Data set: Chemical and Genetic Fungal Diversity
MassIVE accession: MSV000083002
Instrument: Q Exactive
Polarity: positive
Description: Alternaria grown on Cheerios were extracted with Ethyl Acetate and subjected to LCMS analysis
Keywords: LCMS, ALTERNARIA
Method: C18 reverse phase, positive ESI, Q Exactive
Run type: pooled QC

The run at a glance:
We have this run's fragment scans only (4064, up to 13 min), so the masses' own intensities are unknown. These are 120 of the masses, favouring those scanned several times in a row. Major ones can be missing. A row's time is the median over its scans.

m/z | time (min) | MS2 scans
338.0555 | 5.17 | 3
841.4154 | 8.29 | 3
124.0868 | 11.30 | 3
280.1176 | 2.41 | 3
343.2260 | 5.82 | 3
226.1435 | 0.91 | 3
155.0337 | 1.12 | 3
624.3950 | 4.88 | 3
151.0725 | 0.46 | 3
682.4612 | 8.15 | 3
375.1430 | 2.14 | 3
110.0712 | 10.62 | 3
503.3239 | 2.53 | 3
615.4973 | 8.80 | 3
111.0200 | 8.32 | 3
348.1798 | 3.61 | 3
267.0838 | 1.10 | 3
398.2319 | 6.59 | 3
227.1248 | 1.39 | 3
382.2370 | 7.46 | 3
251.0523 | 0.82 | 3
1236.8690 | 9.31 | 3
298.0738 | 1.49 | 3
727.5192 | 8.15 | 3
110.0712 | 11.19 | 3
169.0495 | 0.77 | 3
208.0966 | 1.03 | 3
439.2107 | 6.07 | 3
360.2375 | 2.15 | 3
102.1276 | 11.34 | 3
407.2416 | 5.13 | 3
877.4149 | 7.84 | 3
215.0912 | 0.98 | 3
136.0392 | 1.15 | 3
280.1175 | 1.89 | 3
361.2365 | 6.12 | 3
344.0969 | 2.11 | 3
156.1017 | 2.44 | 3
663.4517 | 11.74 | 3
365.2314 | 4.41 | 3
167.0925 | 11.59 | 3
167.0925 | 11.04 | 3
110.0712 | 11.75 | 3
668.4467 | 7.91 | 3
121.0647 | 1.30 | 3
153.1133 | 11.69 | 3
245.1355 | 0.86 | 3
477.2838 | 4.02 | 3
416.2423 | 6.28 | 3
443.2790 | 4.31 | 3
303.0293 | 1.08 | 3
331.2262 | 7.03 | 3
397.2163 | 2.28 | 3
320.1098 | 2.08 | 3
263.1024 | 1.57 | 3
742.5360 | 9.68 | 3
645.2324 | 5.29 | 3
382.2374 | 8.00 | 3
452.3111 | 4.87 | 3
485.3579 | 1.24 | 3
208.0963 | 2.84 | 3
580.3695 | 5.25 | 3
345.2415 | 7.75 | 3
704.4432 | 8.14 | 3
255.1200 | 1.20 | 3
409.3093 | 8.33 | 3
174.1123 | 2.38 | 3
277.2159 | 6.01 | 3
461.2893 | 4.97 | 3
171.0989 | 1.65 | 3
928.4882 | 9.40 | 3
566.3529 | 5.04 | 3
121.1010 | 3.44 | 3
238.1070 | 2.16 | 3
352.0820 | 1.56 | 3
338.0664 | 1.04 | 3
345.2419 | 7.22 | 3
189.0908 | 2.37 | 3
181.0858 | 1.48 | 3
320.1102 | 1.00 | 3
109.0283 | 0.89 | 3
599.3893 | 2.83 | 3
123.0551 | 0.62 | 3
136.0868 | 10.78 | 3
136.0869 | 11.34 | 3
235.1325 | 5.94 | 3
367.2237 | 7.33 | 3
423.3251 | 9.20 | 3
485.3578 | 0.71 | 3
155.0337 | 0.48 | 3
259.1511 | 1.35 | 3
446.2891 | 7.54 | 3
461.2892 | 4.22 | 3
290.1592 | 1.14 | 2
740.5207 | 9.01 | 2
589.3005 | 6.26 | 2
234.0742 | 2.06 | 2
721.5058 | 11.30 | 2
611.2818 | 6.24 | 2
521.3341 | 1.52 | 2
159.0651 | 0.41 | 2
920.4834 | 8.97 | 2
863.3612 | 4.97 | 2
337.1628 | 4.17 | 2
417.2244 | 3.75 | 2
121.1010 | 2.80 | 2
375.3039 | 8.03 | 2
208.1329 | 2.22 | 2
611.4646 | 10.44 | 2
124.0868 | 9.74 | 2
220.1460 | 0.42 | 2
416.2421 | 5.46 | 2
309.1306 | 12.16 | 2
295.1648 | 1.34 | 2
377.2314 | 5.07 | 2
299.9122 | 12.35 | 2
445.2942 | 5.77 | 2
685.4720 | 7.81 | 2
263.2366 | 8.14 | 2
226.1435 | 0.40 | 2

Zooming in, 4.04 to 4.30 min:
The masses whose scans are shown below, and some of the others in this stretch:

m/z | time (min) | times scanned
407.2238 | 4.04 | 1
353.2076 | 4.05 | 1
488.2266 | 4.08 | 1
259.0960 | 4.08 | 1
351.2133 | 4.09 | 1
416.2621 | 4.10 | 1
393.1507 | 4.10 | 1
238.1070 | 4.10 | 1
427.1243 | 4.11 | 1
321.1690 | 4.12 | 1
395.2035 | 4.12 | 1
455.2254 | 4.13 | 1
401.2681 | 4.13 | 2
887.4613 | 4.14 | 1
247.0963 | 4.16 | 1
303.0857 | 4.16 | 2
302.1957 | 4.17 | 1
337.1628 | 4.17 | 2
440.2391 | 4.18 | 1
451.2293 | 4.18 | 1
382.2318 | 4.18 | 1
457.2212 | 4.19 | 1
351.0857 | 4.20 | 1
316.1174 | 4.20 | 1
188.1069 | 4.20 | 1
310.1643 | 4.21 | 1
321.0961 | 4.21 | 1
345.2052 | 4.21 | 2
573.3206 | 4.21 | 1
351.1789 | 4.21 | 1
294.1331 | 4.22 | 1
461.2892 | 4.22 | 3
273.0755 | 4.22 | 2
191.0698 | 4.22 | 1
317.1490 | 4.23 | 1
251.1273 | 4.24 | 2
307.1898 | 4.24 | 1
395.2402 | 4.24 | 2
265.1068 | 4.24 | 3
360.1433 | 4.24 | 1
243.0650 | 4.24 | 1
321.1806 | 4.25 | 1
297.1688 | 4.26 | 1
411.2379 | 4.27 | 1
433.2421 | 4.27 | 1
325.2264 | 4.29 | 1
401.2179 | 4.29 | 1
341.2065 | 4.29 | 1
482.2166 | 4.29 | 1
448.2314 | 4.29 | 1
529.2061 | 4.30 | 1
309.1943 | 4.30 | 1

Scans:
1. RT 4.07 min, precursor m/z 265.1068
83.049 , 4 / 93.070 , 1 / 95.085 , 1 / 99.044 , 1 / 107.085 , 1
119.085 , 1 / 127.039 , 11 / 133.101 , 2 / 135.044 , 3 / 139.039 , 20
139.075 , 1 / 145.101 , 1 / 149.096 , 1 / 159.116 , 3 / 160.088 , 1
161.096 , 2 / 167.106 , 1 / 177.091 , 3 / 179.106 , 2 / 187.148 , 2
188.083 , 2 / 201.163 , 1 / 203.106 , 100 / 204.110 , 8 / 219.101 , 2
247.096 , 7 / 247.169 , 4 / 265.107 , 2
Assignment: The ion is C14H17O5+. Confidence 0.98.
Peak assignments: m/z 265.107 precursor | m/z 247.096 C14H15O4+ | m/z 203.106 C13H15O2+ | m/z 139.039 C7H7O3+ | m/z 127.039 C6H7O3+ | m/z 83.049 C5H7O+

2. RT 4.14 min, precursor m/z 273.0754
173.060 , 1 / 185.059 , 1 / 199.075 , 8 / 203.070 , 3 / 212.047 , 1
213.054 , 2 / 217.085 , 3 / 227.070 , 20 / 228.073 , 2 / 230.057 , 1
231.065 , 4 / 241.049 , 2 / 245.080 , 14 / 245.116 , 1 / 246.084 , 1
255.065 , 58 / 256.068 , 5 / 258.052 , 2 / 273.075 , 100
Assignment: The ion is C15H13O5+. Confidence 1.00.
Peak assignments: m/z 273.075 precursor | m/z 255.065 C15H11O4+ | m/z 245.080 C14H13O4+ | m/z 231.065 C13H11O4+ | m/z 227.070 C14H11O3+ | m/z 217.085 C13H13O3+ | m/z 203.070 C12H11O3+ | m/z 199.075 C13H11O2+

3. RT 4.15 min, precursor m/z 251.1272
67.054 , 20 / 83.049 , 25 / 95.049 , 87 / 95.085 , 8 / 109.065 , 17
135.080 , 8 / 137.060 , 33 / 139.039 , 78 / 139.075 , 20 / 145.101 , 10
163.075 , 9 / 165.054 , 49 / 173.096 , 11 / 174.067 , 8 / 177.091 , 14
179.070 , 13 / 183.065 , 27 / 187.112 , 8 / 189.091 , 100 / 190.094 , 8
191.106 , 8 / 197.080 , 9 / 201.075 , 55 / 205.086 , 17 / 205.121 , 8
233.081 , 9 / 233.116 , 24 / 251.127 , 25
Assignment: The ion is C14H19O4+. Confidence 1.00.
Peak assignments: m/z 251.127 precursor | m/z 233.116 C14H17O3+ | m/z 205.121 C13H17O2+ | m/z 205.086 C12H13O3+ | m/z 197.080 C10H13O4+ | m/z 191.106 C12H15O2+ | m/z 189.091 C12H13O2+ | m/z 187.112 C13H15O+ | m/z 183.065 C9H11O4+ | m/z 179.070 C10H11O3+ | m/z 177.091 C11H13O2+ | m/z 173.096 C12H13O+ | m/z 165.054 C9H9O3+ | m/z 163.075 C10H11O2+ | m/z 145.101 C11H13+ | m/z 139.075 C8H11O2+ | m/z 139.039 C7H7O3+ | m/z 137.060 C8H9O2+ | m/z 135.080 C9H11O+ | m/z 109.065 C7H9O+ | m/z 95.085 C7H11+ | m/z 95.049 C6H7O+ | m/z 83.049 C5H7O+ | m/z 67.054 C5H7+

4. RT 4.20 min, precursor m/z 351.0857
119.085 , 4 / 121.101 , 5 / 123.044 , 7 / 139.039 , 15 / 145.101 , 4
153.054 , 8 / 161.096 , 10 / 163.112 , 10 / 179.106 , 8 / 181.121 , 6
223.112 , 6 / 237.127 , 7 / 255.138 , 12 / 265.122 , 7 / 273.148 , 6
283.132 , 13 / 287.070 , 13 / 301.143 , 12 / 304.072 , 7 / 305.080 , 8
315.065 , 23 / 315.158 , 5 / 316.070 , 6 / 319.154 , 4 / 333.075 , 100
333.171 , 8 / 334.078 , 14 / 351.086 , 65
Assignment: Ion C20H15O6+, likely [M+H]+ of C20H14O6; structure open. Confidence 0.88.
Chance of each structure for C20H14O6 [M+H]+: 0.10 Stemphyltoxin II, O=C1CCC2(O)c3c(ccc(O)c31)-c1ccc(O)c3c1C2C1OC1C3=O | 0.09 O=C1C=Cc2c3c4c(c(O)ccc4c4ccc(O)c1c24)C(O)C(O)C3O | 0.04 Alteichin, O=C1CC(O)C2c3c(ccc(O)c31)-c1ccc(O)c3c1C2(O)C=CC3=O | 0.77 not listed
Peak assignments: m/z 351.086 precursor | m/z 333.075 C20H13O5+ | m/z 315.065 C20H11O4+ | m/z 305.080 C19H13O4+ | m/z 287.070 C19H11O3+ | m/z 153.054 C8H9O3+ | m/z 139.039 C7H7O3+ | m/z 123.044 C7H7O2+

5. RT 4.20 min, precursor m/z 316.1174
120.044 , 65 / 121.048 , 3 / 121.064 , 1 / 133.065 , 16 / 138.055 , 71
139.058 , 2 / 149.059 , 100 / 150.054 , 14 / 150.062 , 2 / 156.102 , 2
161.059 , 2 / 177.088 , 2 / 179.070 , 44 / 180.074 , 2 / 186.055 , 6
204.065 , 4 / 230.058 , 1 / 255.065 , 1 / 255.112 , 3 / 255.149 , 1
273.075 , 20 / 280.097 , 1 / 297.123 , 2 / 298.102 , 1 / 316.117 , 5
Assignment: Ion C17H18NO5+, likely [M+H]+ of C17H17NO5; structure open. Confidence 0.73.
Peak assignments: m/z 316.117 precursor | m/z 273.075 C15H13O5+ | m/z 204.065 C11H10NO3+ | m/z 186.055 C11H8NO2+ | m/z 179.070 C10H11O3+ | m/z 150.054 C8H8NO2+ | m/z 149.059 C9H9O2+ | m/z 138.055 C7H8NO2+ | m/z 133.065 C9H9O+ | m/z 120.044 C7H6NO+

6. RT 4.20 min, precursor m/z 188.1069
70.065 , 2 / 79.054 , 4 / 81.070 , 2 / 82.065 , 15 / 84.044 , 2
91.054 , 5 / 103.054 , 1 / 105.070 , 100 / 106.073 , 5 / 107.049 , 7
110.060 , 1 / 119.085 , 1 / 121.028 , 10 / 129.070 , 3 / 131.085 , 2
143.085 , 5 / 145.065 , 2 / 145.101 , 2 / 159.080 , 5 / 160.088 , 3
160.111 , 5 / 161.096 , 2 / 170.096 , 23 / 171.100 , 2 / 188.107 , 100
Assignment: The ion is C12H14NO+. Confidence 0.95.
Chance of each structure for C12H13NO [M+H]+: 0.16 4-oxo-5-phenylhexanenitrile, CC(C(=O)CCC#N)c1ccccc1 | 0.84 not listed
Peak assignments: m/z 188.107 precursor | m/z 170.096 C12H12N+ | m/z 160.111 C11H14N+ | m/z 159.080 C11H11O+ | m/z 143.085 C11H11+ | m/z 107.049 C7H7O+ | m/z 105.070 C8H9+ | m/z 91.054 C7H7+ | m/z 82.065 C5H8N+

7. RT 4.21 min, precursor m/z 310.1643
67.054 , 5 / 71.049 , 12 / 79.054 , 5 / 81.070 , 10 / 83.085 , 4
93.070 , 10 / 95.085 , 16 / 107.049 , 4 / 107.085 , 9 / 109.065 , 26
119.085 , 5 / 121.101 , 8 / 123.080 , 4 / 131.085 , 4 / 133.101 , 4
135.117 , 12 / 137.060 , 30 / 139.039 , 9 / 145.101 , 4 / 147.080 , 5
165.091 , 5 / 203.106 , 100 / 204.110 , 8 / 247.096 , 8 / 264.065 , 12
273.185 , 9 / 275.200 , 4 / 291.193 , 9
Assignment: Ion C16H24NO5+, likely [M+NH4]+ of C16H20O5; structure open. Confidence 0.80.
Peak assignments: m/z 247.096 C14H15O4+ | m/z 203.106 C13H15O2+ | m/z 165.091 C10H13O2+ | m/z 147.080 C10H11O+ | m/z 145.101 C11H13+ | m/z 139.039 C7H7O3+ | m/z 137.060 C8H9O2+ | m/z 135.117 C10H15+ | m/z 133.101 C10H13+ | m/z 131.085 C10H11+ | m/z 123.080 C8H11O+ | m/z 121.101 C9H13+ | m/z 119.085 C9H11+ | m/z 109.065 C7H9O+ | m/z 107.085 C8H11+ | m/z 107.049 C7H7O+ | m/z 95.085 C7H11+ | m/z 93.070 C7H9+ | m/z 81.070 C6H9+ | m/z 79.054 C6H7+ | m/z 71.049 C4H7O+ | m/z 67.054 C5H7+

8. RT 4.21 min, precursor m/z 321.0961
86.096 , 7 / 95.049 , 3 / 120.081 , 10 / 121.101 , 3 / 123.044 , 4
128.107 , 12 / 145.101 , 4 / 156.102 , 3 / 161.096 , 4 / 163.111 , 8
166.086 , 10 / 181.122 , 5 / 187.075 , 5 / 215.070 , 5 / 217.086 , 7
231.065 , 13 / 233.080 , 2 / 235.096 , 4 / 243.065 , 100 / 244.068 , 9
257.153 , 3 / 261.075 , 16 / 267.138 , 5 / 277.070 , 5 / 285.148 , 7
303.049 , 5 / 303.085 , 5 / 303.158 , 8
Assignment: Neutral losses: C2H4O2 to 261.075. Fragments with one fitting formula: 163.111 C11H15O+, 128.107 C7H14NO+, 120.081 C8H10N+, 86.096 C5H12N+.

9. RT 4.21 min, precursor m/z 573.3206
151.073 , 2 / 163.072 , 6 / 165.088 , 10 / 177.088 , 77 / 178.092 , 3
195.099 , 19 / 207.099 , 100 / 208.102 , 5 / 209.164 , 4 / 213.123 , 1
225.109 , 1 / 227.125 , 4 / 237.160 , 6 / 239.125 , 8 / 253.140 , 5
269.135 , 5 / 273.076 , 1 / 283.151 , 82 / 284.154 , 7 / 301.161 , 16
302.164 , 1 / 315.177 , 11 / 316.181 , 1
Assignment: Not annotated.

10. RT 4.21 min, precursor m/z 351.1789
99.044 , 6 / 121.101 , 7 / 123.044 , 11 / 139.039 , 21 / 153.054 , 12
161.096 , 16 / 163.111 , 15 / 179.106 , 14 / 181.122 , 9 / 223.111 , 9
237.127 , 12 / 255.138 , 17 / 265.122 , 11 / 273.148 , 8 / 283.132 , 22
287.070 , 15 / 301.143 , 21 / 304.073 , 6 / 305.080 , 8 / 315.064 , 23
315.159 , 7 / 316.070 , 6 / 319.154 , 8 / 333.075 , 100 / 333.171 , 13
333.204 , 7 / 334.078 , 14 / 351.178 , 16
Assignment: Ion C19H27O6+, likely [M+H]+ of C19H26O6; structure open. Confidence 0.83.
Chance of each structure for C19H26O6 [M+H]+: 0.07 COC(=O)C(C)=CCCC(C)=CCC1(CC(=O)O)CC(=O)CCC1=O | 0.03 C=C(CCC(=O)O)C1CCC2(C)OC3=C(CC12)C(=O)C(OC)CC3O (in silico) | 0.90 not listed
Peak assignments: m/z 351.178 precursor | m/z 319.154 C18H23O5+ | m/z 315.159 C19H23O4+ | m/z 301.143 C18H21O4+ | m/z 283.132 C18H19O3+ | m/z 273.148 C17H21O3+ | m/z 265.122 C18H17O2+ | m/z 255.138 C17H19O2+ | m/z 237.127 C17H17O+ | m/z 223.111 C16H15O+ | m/z 181.122 C11H17O2+ | m/z 179.106 C11H15O2+ | m/z 163.111 C11H15O+ | m/z 161.096 C11H13O+ | m/z 153.054 C8H9O3+ | m/z 139.039 C7H7O3+ | m/z 123.044 C7H7O2+ | m/z 121.101 C9H13+ | m/z 99.044 C5H7O2+

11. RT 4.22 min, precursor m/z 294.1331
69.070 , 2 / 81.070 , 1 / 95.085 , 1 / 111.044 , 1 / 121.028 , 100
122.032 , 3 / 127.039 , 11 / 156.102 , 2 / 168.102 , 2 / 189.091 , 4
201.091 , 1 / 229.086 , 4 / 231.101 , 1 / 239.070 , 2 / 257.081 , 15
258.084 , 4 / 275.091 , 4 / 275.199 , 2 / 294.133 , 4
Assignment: The ion is C15H20NO5+. A better scan would help confirm this. Confidence 0.95.
Peak assignments: m/z 294.133 precursor | m/z 189.091 C12H13O2+ | m/z 127.039 C6H7O3+ | m/z 121.028 C7H5O2+

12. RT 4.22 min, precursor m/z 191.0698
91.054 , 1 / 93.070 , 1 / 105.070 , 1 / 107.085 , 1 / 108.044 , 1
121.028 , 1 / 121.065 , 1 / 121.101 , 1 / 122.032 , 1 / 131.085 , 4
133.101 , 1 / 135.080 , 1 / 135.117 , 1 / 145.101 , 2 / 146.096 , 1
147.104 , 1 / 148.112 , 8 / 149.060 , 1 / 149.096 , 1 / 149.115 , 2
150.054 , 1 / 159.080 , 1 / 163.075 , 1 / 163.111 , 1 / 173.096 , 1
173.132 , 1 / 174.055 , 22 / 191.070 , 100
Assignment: The ion is C11H11O3+. A better scan would help confirm this.

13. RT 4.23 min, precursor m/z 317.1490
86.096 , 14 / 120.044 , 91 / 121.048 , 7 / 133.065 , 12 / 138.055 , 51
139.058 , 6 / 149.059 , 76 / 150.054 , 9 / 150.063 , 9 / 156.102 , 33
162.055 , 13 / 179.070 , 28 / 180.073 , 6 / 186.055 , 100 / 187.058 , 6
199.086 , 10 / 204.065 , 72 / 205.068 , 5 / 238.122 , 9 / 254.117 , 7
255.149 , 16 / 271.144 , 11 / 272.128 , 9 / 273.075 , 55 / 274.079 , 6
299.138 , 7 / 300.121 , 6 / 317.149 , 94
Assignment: Ion C17H21N2O4+, likely [M+H]+ of C17H20N2O4; structure open. Confidence 0.78.
Peak assignments: m/z 317.149 precursor | m/z 299.138 C17H19N2O3+ | m/z 272.128 C16H18NO3+ | m/z 271.144 C16H19N2O2+ | m/z 255.149 C16H19N2O+ | m/z 254.117 C16H16NO2+ | m/z 238.122 C16H16NO+ | m/z 204.065 C11H10NO3+ | m/z 199.086 C12H11N2O+ | m/z 186.055 C11H8NO2+ | m/z 179.070 C10H11O3+ | m/z 162.055 C9H8NO2+ | m/z 156.102 C8H14NO2+ | m/z 150.054 C8H8NO2+ | m/z 149.059 C9H9O2+ | m/z 138.055 C7H8NO2+ | m/z 133.065 C9H9O+ | m/z 120.044 C7H6NO+ | m/z 86.096 C5H12N+

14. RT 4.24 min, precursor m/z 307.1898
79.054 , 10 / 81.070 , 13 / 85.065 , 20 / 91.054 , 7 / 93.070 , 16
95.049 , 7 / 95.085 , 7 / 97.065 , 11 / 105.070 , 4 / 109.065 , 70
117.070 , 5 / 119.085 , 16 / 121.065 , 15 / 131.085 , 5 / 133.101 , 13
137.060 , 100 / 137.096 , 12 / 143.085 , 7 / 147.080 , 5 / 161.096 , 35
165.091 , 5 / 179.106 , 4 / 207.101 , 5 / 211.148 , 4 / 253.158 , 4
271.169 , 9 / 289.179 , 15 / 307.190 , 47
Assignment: The ion is C18H27O4+. Confidence 0.99.
Peak assignments: m/z 307.190 precursor | m/z 289.179 C18H25O3+ | m/z 271.169 C18H23O2+ | m/z 253.158 C18H21O+ | m/z 211.148 C16H19+ | m/z 207.101 C12H15O3+ | m/z 179.106 C11H15O2+ | m/z 165.091 C10H13O2+ | m/z 161.096 C11H13O+ | m/z 147.080 C10H11O+ | m/z 143.085 C11H11+ | m/z 137.096 C9H13O+ | m/z 137.060 C8H9O2+ | m/z 133.101 C10H13+ | m/z 131.085 C10H11+ | m/z 121.065 C8H9O+ | m/z 119.085 C9H11+ | m/z 117.070 C9H9+ | m/z 109.065 C7H9O+ | m/z 105.070 C8H9+ | m/z 97.065 C6H9O+ | m/z 95.085 C7H11+ | m/z 95.049 C6H7O+ | m/z 93.070 C7H9+ | m/z 91.054 C7H7+ | m/z 85.065 C5H9O+ | m/z 81.070 C6H9+ | m/z 79.054 C6H7+

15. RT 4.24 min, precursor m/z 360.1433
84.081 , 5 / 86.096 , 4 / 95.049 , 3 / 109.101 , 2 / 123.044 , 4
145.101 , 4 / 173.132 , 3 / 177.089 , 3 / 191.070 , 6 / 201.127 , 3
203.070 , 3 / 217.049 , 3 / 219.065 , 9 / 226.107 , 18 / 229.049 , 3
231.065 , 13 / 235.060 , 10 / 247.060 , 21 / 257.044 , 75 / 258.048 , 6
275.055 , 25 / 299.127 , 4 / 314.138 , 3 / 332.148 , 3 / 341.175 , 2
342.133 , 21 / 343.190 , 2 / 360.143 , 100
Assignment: Ion C19H22NO6+, likely [M+H]+ of C19H21NO6; structure open. Confidence 0.81.
Peak assignments: m/z 360.143 precursor | m/z 342.133 C19H20NO5+ | m/z 332.148 C18H22NO5+ | m/z 299.127 C18H19O4+ | m/z 275.055 C14H11O6+ | m/z 257.044 C14H9O5+ | m/z 247.060 C13H11O5+ | m/z 235.060 C12H11O5+ | m/z 231.065 C13H11O4+ | m/z 226.107 C11H16NO4+ | m/z 219.065 C12H11O4+ | m/z 217.049 C12H9O4+ | m/z 203.070 C12H11O3+ | m/z 191.070 C11H11O3+ | m/z 145.101 C11H13+ | m/z 123.044 C7H7O2+ | m/z 95.049 C6H7O+ | m/z 86.096 C5H12N+ | m/z 84.081 C5H10N+

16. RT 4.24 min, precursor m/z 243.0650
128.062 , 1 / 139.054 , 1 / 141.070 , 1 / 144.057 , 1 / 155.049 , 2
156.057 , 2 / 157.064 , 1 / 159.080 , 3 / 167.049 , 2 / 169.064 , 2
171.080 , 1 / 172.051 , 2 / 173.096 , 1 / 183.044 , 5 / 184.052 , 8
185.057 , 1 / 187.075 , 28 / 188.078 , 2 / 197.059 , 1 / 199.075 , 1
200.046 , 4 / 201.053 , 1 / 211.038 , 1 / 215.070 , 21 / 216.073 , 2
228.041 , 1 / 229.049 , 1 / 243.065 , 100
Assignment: The ion is C14H11O4+. Possibly formed in the source. Confidence 1.00.
Peak assignments: m/z 243.065 precursor | m/z 215.070 C13H11O3+ | m/z 200.046 C12H8O3+• | m/z 197.059 C13H9O2+ | m/z 187.075 C12H11O2+ | m/z 184.052 C12H8O2+• | m/z 183.044 C12H7O2+ | m/z 171.080 C12H11O+ | m/z 169.064 C12H9O+ | m/z 167.049 C12H7O+ | m/z 159.080 C11H11O+ | m/z 157.064 C11H9O+ | m/z 155.049 C11H7O+ | m/z 139.054 C11H7+

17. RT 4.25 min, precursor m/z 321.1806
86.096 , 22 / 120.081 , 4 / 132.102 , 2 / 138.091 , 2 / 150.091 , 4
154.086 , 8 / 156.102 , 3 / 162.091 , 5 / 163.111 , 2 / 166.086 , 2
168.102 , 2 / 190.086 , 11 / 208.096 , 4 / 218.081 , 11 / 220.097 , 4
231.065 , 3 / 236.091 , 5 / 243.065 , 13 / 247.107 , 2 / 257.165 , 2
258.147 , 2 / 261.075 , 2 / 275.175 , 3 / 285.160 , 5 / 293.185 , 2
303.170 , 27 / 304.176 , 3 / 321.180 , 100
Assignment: Reads as metal adduct ion. Confidence 0.55.

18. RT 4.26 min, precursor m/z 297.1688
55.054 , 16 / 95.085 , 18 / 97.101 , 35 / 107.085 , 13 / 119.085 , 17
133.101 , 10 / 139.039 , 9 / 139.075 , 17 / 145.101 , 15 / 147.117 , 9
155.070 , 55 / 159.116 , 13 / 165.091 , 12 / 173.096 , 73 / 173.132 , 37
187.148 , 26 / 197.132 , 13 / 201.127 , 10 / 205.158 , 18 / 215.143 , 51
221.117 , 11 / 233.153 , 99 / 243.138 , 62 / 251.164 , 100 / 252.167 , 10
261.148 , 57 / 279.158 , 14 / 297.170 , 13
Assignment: The ion is C16H25O5+. Confidence 0.99.
Peak assignments: m/z 297.170 precursor | m/z 279.158 C16H23O4+ | m/z 261.148 C16H21O3+ | m/z 251.164 C15H23O3+ | m/z 243.138 C16H19O2+ | m/z 233.153 C15H21O2+ | m/z 221.117 C13H17O3+ | m/z 215.143 C15H19O+ | m/z 205.158 C14H21O+ | m/z 201.127 C14H17O+ | m/z 197.132 C15H17+ | m/z 187.148 C14H19+ | m/z 173.132 C13H17+ | m/z 165.091 C10H13O2+ | m/z 159.116 C12H15+ | m/z 155.070 C8H11O3+ | m/z 147.117 C11H15+ | m/z 145.101 C11H13+ | m/z 139.075 C8H11O2+ | m/z 139.039 C7H7O3+ | m/z 133.101 C10H13+ | m/z 119.085 C9H11+ | m/z 107.085 C8H11+ | m/z 97.101 C7H13+ | m/z 95.085 C7H11+ | m/z 55.054 C4H7+

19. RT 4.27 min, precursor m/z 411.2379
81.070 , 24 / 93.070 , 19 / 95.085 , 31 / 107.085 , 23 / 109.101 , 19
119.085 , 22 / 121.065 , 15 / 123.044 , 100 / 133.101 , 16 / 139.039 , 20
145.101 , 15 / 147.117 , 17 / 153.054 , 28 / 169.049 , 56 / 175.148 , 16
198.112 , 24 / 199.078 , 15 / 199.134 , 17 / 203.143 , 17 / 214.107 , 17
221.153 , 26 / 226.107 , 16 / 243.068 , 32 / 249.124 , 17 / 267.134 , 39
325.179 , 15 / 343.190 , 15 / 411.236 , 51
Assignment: Ion C22H35O7+, likely [M+H]+ of C22H34O7; structure open. A better scan would help confirm this. Confidence 0.75.
Chance of each structure for C22H34O7 [M+H]+: 0.20 Forskolin, C=CC1(C)CC(=O)C2(O)C(C)(O1)C(OC(C)=O)C(O)C1C(C)(C)CCC(O)C12C | 0.07 COC1C(OC(=O)C=CC(O)C(C)O)CCC2(CO2)C1C1(C)OC1CC=C(C)C | 0.05 Arthrosporol A, CC(C=CC1C(C)(O)CCC(O)C1(C)C)=CC(O)C12OC1C(O)C(CO)=CC2O | 0.68 not listed
Peak assignments: m/z 411.236 precursor | m/z 343.190 C21H27O4+ | m/z 325.179 C21H25O3+ | m/z 221.153 C14H21O2+ | m/z 203.143 C14H19O+ | m/z 199.134 C11H19O3+ | m/z 175.148 C13H19+ | m/z 169.049 C8H9O4+ | m/z 153.054 C8H9O3+ | m/z 147.117 C11H15+ | m/z 145.101 C11H13+ | m/z 139.039 C7H7O3+ | m/z 133.101 C10H13+ | m/z 123.044 C7H7O2+ | m/z 121.065 C8H9O+ | m/z 119.085 C9H11+ | m/z 109.101 C8H13+ | m/z 107.085 C8H11+ | m/z 95.085 C7H11+ | m/z 93.070 C7H9+ | m/z 81.070 C6H9+

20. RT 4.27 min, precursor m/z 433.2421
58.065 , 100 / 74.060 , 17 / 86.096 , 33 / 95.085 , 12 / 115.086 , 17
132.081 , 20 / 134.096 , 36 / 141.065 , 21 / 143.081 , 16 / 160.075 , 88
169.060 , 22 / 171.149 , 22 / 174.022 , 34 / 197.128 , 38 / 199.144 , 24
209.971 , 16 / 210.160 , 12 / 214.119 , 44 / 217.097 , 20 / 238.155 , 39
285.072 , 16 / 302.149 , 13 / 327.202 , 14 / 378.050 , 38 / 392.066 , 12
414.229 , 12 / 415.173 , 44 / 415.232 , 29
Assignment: [M+H]+ of C22H32N4O5; a weak lead is CC(C)CC1NC(=O)C(C)N(C)C(=O)CNC(=O)C(C(O)c2ccccc2)N(C)C1=O or something close to it. Confidence 0.59.
Peak assignments: m/z 415.232 C22H31N4O4+ | m/z 327.202 C15H27N4O4+ | m/z 302.149 C16H20N3O3+ | m/z 238.155 C12H20N3O2+ | m/z 217.097 C12H13N2O2+ | m/z 214.119 C9H16N3O3+ | m/z 210.160 C11H20N3O+ | m/z 199.144 C10H19N2O2+ | m/z 197.128 C10H17N2O2+ | m/z 171.149 C9H19N2O+ | m/z 169.060 C7H9N2O3+ | m/z 160.075 C10H10NO+ | m/z 143.081 C6H11N2O2+ | m/z 141.065 C6H9N2O2+ | m/z 134.096 C9H12N+ | m/z 132.081 C9H10N+ | m/z 115.086 C5H11N2O+ | m/z 95.085 C7H11+ | m/z 86.096 C5H12N+ | m/z 74.060 C3H8NO+ | m/z 58.065 C3H8N+

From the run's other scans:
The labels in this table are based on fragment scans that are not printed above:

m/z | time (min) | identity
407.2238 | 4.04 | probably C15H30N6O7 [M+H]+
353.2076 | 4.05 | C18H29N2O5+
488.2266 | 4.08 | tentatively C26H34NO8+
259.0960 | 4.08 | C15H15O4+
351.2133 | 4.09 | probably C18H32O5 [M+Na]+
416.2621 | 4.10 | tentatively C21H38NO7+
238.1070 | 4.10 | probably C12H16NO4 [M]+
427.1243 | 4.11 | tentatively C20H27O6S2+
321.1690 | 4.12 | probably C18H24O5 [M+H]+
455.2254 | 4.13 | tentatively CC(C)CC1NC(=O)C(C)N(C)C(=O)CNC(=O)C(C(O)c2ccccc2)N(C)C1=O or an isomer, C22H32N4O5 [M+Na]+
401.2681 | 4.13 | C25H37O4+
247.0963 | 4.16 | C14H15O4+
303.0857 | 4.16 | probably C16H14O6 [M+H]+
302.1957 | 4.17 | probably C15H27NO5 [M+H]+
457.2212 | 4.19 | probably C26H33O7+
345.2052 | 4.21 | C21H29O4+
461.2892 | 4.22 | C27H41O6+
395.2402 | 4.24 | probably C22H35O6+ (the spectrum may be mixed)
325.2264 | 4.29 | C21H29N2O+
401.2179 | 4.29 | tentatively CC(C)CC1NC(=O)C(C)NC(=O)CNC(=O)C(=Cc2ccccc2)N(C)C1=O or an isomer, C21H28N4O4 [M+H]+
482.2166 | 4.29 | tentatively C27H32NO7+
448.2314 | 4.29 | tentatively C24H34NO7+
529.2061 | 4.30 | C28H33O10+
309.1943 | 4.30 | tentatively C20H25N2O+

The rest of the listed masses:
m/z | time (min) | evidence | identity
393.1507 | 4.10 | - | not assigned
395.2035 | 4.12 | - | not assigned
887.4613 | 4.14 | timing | probably [2M+Na]+ of the molecule that gives 455.2254 (C22H32N4O5)
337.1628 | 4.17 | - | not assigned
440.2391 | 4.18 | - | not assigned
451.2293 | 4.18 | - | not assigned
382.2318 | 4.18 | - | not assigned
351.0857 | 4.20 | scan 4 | probably C20H14O6 [M+H]+
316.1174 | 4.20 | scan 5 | probably C17H17NO5 [M+H]+
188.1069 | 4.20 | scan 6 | C12H14NO+
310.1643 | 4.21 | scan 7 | probably C16H20O5 [M+NH4]+
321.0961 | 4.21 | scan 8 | not assigned
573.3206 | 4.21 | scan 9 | not assigned
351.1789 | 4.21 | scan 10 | probably C19H26O6 [M+H]+
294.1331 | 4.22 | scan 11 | probably C15H20NO5+
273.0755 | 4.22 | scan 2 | C15H13O5+
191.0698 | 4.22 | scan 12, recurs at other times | probably C11H11O3+ (perhaps background, or a peak's tail)
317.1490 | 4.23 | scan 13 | probably C17H20N2O4 [M+H]+
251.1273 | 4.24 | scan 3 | C14H19O4+
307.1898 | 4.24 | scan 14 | C18H27O4+
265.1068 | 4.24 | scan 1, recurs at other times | C14H17O5+ (perhaps background, or a peak's tail)
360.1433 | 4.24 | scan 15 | probably C19H21NO6 [M+H]+
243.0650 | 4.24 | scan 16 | C14H11O4+
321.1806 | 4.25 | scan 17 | probably a metal adduct ion
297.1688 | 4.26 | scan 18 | C16H25O5+
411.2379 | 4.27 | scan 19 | probably C22H34O7 [M+H]+
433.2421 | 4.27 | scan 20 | tentatively CC(C)CC1NC(=O)C(C)N(C)C(=O)CNC(=O)C(C(O)c2ccccc2)N(C)C1=O or an isomer, C22H32N4O5 [M+H]+
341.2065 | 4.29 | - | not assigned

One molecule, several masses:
- At 4.13 min, 2 masses probably come from one molecule, tentatively CC(C)CC1NC(=O)C(C)N(C)C(=O)CNC(=O)C(C(O)c2ccccc2)N(C)C1=O or an isomer (C22H32N4O5): 455.2254 [M+Na]+ and 887.4613 [2M+Na]+.